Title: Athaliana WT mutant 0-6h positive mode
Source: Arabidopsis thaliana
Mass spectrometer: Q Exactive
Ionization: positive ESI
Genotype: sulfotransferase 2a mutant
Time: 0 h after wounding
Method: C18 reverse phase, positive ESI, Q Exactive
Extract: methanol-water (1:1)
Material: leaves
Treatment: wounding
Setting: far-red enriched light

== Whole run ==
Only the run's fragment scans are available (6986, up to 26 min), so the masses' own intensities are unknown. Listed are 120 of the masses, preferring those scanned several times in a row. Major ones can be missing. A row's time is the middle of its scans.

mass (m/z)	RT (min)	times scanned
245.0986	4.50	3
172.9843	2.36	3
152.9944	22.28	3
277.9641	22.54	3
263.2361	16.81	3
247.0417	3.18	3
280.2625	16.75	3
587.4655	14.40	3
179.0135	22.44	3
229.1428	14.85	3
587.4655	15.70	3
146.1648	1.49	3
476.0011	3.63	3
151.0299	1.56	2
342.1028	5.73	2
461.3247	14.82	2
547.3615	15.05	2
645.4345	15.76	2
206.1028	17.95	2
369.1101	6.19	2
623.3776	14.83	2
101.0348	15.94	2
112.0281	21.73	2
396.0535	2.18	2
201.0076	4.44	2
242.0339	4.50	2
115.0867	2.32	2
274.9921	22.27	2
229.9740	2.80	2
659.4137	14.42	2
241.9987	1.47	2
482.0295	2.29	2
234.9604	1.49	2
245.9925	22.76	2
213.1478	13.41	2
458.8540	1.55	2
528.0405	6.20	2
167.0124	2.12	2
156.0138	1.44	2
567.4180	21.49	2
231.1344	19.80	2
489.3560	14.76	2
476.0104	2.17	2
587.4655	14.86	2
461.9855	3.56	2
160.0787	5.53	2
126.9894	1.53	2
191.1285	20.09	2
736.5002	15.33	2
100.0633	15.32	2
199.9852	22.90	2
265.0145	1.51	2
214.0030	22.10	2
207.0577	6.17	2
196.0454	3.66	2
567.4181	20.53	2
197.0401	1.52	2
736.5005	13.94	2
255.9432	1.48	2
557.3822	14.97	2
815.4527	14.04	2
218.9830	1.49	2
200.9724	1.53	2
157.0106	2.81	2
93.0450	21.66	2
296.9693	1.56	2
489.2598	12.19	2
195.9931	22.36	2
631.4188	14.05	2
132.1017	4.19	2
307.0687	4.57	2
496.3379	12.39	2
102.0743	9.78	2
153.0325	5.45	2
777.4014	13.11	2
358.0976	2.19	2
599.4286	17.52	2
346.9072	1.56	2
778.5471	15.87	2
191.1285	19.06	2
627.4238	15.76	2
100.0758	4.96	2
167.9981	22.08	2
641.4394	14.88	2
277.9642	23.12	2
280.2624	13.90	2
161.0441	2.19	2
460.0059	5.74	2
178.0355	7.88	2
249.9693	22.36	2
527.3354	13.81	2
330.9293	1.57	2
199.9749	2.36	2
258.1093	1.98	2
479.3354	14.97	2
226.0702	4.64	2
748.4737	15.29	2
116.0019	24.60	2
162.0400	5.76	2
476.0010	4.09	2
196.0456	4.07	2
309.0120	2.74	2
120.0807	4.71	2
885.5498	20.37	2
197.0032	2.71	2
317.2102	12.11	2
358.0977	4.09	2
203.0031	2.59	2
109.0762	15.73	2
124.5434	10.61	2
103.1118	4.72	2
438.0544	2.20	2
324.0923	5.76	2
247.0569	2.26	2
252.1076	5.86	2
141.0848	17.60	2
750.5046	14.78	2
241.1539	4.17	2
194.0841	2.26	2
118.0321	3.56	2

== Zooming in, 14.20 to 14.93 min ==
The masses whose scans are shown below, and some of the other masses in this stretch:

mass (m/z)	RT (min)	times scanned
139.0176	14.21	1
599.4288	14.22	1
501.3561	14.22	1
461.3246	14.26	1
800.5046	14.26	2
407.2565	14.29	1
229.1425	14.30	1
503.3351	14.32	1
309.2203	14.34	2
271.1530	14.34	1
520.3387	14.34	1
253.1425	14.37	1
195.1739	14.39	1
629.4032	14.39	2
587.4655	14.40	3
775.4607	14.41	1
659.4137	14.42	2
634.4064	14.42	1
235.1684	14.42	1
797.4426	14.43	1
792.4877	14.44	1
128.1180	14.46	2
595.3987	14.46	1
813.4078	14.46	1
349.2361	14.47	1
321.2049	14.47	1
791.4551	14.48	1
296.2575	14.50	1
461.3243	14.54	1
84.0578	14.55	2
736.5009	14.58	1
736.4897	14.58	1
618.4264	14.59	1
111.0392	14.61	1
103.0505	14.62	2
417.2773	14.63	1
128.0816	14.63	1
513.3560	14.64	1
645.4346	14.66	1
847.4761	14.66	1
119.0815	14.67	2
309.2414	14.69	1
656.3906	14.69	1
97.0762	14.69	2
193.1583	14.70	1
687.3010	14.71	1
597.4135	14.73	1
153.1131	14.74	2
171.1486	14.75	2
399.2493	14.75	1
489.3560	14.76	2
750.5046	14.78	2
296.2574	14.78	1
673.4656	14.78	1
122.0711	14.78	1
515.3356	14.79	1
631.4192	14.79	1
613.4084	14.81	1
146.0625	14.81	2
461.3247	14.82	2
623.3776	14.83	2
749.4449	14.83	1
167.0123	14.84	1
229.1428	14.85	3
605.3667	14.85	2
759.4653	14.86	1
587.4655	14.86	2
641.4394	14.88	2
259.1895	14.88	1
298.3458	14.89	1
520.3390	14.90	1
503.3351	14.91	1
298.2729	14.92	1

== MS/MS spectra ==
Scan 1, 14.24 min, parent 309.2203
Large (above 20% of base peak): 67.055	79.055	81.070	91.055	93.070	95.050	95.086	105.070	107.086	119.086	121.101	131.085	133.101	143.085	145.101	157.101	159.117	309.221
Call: Ion formula C22H29O+; adduct and structure open. (p = 0.97)

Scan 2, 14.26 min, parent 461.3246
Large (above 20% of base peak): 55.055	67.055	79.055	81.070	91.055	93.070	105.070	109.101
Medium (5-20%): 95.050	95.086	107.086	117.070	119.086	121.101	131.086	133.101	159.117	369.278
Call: Ion formula C28H45O5+; adduct and structure open. (p = 0.99)

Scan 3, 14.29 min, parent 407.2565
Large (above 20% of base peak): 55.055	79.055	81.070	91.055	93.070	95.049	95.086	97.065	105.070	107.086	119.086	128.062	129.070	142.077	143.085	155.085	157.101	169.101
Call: Best formula C24H35FO4 as [M+H]+; not identified further.

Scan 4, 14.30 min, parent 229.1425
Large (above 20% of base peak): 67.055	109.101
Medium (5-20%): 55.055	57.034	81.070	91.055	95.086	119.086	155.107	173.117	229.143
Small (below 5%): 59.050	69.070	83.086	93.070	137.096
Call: Likely formula C12H20O4 ([M+H]+, ion C12H21O4+). (p = 0.93)

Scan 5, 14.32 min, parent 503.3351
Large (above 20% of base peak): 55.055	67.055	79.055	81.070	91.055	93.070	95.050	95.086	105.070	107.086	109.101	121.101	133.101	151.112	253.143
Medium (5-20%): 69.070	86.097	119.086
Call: Precursor ion composition C30H47O6+; no structure assigned.

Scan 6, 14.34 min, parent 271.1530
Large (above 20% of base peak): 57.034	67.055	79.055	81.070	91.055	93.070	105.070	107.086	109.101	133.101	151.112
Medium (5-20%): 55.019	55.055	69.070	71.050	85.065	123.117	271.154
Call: Ion formula C14H23O5+; adduct and structure open. (p = 0.99)

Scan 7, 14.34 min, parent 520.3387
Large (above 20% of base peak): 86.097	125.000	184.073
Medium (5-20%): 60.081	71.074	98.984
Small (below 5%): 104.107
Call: Level 3: LPC 18:2 | C26H50NO7P | [M+H]+.

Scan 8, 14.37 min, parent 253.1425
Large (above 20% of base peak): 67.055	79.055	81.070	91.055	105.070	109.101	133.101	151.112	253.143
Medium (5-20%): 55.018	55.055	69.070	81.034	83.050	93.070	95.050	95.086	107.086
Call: Ion formula C14H21O4+; adduct and structure open. (p = 0.99)

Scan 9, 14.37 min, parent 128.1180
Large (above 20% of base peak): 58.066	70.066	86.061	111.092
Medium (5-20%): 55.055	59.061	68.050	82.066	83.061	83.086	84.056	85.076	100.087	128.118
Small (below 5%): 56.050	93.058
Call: Ion formula C6H14N3+; adduct and structure open. (p = 1.00).
Structure candidates for C6H13N3 [M+H]+, most likely first:
  3-(3-aminopropylamino)propanenitrile, N#CCCNCCCN: 0.10
  (2-methyl-1,4,5,6-tetrahydropyrimidin-6-yl)methanamine, CC1=NCCC(CN)N1: 0.06
  not listed: 0.84

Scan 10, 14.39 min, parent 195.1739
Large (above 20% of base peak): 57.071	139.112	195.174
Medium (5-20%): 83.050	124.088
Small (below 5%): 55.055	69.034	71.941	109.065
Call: Likely formula C13H22O ([M+H]+, ion C13H23O+). (p = 0.91)

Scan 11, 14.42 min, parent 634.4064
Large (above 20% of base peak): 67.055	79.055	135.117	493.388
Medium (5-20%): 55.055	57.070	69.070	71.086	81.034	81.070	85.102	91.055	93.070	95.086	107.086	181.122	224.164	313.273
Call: Ion formula C32H61NO9P+; adduct and structure open. (p = 0.99) Class: Glycerophospholipids.

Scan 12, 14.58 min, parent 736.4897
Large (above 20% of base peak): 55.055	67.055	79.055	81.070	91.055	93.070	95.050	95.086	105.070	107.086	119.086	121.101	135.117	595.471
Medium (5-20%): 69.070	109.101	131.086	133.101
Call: phosphatidylethanolamine; PE 36:6; C41H70NO8P; [M+H]+.

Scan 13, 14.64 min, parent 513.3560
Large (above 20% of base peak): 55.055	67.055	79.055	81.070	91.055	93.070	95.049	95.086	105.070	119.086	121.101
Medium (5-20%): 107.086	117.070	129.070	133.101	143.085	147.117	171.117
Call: Ion formula C32H49O5+; adduct and structure open. (p = 0.99)

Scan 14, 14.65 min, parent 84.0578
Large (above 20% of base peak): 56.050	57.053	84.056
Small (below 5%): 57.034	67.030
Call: Likely formula C3H5N3 ([M+H]+, ion C3H6N3+).

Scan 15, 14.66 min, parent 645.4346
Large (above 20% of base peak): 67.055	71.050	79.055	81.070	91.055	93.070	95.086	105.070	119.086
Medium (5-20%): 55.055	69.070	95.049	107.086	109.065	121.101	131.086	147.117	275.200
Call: Ion formula C38H61O8+; adduct and structure open. (p = 0.93)

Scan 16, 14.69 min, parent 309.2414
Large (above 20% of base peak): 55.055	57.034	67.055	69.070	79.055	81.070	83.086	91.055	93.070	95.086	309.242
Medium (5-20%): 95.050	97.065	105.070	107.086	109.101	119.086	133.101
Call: Ion formula C19H33O3+; adduct and structure open. (p = 1.00)

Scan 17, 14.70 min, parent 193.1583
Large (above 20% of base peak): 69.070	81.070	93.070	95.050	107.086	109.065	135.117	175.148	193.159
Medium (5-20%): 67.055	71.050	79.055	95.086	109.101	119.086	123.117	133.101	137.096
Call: Ion formula C13H21O+; adduct and structure open. (p = 1.00).
Structure candidates for C13H20O [M+H]+, most likely first:
  Ionone, CC(=O)C=CC1C(C)=CCCC1(C)C: 0.39
  pseudoionone, CC(=O)C=CC=C(C)CCC=C(C)C: 0.10
  7-methyl-4-propan-2-yl-1,3,3a,4,5,7a-hexahydroinden-2-one, CC1=CCC(C(C)C)C2CC(=O)CC12: 0.04
  not listed: 0.47

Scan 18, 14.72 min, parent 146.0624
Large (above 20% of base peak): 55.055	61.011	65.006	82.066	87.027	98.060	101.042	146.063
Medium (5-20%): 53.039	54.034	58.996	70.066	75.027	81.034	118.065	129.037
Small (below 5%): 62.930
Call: Mass differences fit CH3NO to 101.042, CH4S to 98.060. [M+H]+ of C6H11NOS; best candidate, uncertain: 5-methylsulfinylpentyl nitrile, C[S+]([O-])CCCCC#N. (p = 0.66). Class: Sulfoxides.
Structure candidates for C6H11NOS [M+H]+, most likely first:
  5-methylsulfinylpentyl nitrile, C[S+]([O-])CCCCC#N: 0.66
  not listed: 0.34

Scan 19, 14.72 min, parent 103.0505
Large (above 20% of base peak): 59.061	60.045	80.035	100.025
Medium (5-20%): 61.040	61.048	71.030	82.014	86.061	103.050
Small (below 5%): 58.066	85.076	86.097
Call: Mass differences fit C2H2O to 61.040, HNCO to 60.045, CO2 to 59.061. Likely formula C3H6N2O2 ([M+H]+, ion C3H7N2O2+). (p = 0.84).
Structure candidates for C3H6N2O2 [M+H]+, most likely first:
  Cycloserine, NC1CONC1=O: 0.35
  3-Amino-2-oxazolidone, NN1CCOC1=O: 0.05
  not listed: 0.60

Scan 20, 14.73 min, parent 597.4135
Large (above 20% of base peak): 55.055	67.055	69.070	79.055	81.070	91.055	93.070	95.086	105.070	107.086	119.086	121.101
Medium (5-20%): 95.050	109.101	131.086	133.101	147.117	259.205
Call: Tentative composition C37H57O6+. (p = 0.81)

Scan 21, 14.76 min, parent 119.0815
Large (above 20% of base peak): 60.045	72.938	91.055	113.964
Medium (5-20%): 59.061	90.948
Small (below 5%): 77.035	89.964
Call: Tentative composition C4H11N2O2+. Much of the strong signal is not assigned to this ion.

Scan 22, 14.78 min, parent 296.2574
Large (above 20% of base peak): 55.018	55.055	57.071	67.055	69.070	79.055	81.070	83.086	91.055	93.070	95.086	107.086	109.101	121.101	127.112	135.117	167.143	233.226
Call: Ion formula C18H34NO2+; adduct and structure open. (p = 0.99)

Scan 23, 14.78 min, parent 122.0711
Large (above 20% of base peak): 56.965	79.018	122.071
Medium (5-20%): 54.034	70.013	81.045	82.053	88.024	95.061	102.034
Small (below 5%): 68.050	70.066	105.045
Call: Mass differences fit HCN to 95.061. Tentative composition C6H8N3+. This ion alone may not settle the call.

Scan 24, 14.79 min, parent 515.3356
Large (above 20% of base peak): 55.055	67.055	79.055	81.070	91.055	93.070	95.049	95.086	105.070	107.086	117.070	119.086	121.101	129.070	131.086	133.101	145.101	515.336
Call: Ion formula C31H47O6+; adduct and structure open. (p = 0.93)

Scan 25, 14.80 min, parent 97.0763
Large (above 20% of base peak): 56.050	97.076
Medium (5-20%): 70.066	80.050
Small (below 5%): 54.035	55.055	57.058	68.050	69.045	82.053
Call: Ion formula C5H9N2+; adduct and structure open. (p = 1.00)

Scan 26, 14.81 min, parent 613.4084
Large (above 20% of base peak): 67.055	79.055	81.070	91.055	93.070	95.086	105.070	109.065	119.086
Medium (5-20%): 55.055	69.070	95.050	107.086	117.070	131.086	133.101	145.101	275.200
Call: Tentative composition C37H57O7+. This ion alone may not settle the call. (p = 0.76)

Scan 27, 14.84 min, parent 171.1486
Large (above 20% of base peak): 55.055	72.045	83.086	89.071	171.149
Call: Likely formula C9H18N2O ([M+H]+, ion C9H19N2O+). (p = 0.89).
Structure candidates for C9H18N2O [M+H]+, most likely first:
  3-Cyclohexyl-1,1-dimethylurea, CN(C)C(=O)NC1CCCCC1: 0.28
  not listed: 0.72

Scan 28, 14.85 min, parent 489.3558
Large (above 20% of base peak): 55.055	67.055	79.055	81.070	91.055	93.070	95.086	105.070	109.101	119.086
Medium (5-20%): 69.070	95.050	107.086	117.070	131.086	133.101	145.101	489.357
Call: Ion formula C30H49O5+; adduct and structure open. (p = 1.00)

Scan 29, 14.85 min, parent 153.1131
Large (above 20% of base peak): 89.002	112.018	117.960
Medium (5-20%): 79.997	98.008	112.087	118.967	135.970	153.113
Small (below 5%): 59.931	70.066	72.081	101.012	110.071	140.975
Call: Tentative composition C7H13N4+. Much of the strong signal is not assigned to this ion.

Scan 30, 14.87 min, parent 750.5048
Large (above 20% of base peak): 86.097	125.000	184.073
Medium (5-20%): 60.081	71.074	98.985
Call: Fragments are those of a phosphatidylcholine. Mass fits PC 34:6, C42H72NO8P, as [M+H]+. Only the total of carbons and double bonds is known.

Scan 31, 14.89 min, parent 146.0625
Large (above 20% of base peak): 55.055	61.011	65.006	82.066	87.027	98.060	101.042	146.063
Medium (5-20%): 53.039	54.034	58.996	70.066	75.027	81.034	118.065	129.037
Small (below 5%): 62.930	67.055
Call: Mass differences fit CH3NO to 101.042, CH4S to 98.060. [M+H]+ of C6H11NOS; best candidate, uncertain: 5-methylsulfinylpentyl nitrile, C[S+]([O-])CCCCC#N. (p = 0.66). Class: Sulfoxides.
Structure candidates for C6H11NOS [M+H]+, most likely first:
  5-methylsulfinylpentyl nitrile, C[S+]([O-])CCCCC#N: 0.66
  not listed: 0.34

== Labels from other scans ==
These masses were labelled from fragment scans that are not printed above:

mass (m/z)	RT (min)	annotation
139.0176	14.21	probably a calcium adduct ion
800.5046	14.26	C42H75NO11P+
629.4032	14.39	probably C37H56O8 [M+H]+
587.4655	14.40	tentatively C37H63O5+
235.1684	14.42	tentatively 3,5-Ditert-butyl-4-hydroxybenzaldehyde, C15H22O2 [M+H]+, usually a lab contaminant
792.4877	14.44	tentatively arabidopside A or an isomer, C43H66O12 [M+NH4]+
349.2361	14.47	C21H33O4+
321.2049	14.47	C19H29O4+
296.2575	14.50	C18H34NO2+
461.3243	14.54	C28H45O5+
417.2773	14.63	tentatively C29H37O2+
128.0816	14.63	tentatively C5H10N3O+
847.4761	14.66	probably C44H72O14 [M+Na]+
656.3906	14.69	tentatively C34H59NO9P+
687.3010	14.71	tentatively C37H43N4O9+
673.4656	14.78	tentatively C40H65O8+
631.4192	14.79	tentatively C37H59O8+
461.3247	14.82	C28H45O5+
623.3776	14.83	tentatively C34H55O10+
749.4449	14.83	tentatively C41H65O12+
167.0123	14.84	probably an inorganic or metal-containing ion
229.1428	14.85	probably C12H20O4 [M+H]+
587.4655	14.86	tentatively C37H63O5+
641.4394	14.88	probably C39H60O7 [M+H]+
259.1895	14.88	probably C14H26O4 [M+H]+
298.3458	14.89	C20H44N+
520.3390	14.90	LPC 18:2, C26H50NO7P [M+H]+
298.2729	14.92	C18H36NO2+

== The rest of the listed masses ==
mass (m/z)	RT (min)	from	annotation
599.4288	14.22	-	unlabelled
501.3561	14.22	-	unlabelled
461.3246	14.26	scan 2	C28H45O5+
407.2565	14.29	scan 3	probably C24H35FO4 [M+H]+
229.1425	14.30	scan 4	probably C12H20O4 [M+H]+
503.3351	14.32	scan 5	C30H47O6+
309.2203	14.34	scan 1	C22H29O+
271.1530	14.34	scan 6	C14H23O5+
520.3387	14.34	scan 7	LPC 18:2, C26H50NO7P [M+H]+
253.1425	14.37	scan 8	C14H21O4+
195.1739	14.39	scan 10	probably C13H22O [M+H]+
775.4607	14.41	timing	probably [M+H]+ of the molecule that gives 792.4877 (tentatively arabidopside A or an isomer)
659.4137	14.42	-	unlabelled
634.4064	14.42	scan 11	C32H61NO9P+
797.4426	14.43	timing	probably [M+Na]+ of the molecule that gives 792.4877 (tentatively arabidopside A or an isomer)
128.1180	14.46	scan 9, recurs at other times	C6H14N3+ (perhaps background, or a peak's tail)
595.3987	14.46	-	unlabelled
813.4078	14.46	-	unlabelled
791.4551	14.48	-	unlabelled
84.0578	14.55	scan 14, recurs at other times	probably C3H5N3 [M+H]+ (perhaps background, or a peak's tail)
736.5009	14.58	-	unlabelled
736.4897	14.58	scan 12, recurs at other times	PE 36:6, C41H70NO8P [M+H]+ (perhaps background, or a peak's tail)
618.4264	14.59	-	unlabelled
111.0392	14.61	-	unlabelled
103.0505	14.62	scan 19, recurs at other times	probably C3H6N2O2 [M+H]+ (perhaps background, or a peak's tail)
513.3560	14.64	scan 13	C32H49O5+
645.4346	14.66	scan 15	C38H61O8+
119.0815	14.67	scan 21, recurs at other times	tentatively C4H11N2O2+ (the spectrum may be mixed) (perhaps background, or a peak's tail)
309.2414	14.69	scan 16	C19H33O3+
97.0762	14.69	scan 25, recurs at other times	C5H9N2+ (perhaps background, or a peak's tail)
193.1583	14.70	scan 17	C13H21O+
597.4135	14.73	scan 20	tentatively C37H57O6+
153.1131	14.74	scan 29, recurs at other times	tentatively C7H13N4+ (the spectrum may be mixed) (perhaps background, or a peak's tail)
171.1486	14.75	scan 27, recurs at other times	probably C9H18N2O [M+H]+ (perhaps background, or a peak's tail)
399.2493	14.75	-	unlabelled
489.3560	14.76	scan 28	C30H49O5+
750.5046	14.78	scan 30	PC 34:6, C42H72NO8P [M+H]+
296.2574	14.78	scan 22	C18H34NO2+
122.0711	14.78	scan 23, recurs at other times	tentatively C6H8N3+ (perhaps background, or a peak's tail)
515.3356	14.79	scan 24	C31H47O6+
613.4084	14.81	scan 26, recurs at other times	tentatively C37H57O7+ (perhaps background, or a peak's tail)
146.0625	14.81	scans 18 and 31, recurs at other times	tentatively 5-methylsulfinylpentyl nitrile, C6H11NOS [M+H]+ (perhaps background, or a peak's tail)
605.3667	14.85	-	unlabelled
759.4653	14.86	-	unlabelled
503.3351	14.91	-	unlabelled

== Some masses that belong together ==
- At 14.44 min, 3 masses probably come from one molecule, tentatively arabidopside A or an isomer (C43H66O12): 792.4877 [M+NH4]+, 775.4607 [M+H]+ and 797.4426 [M+Na]+.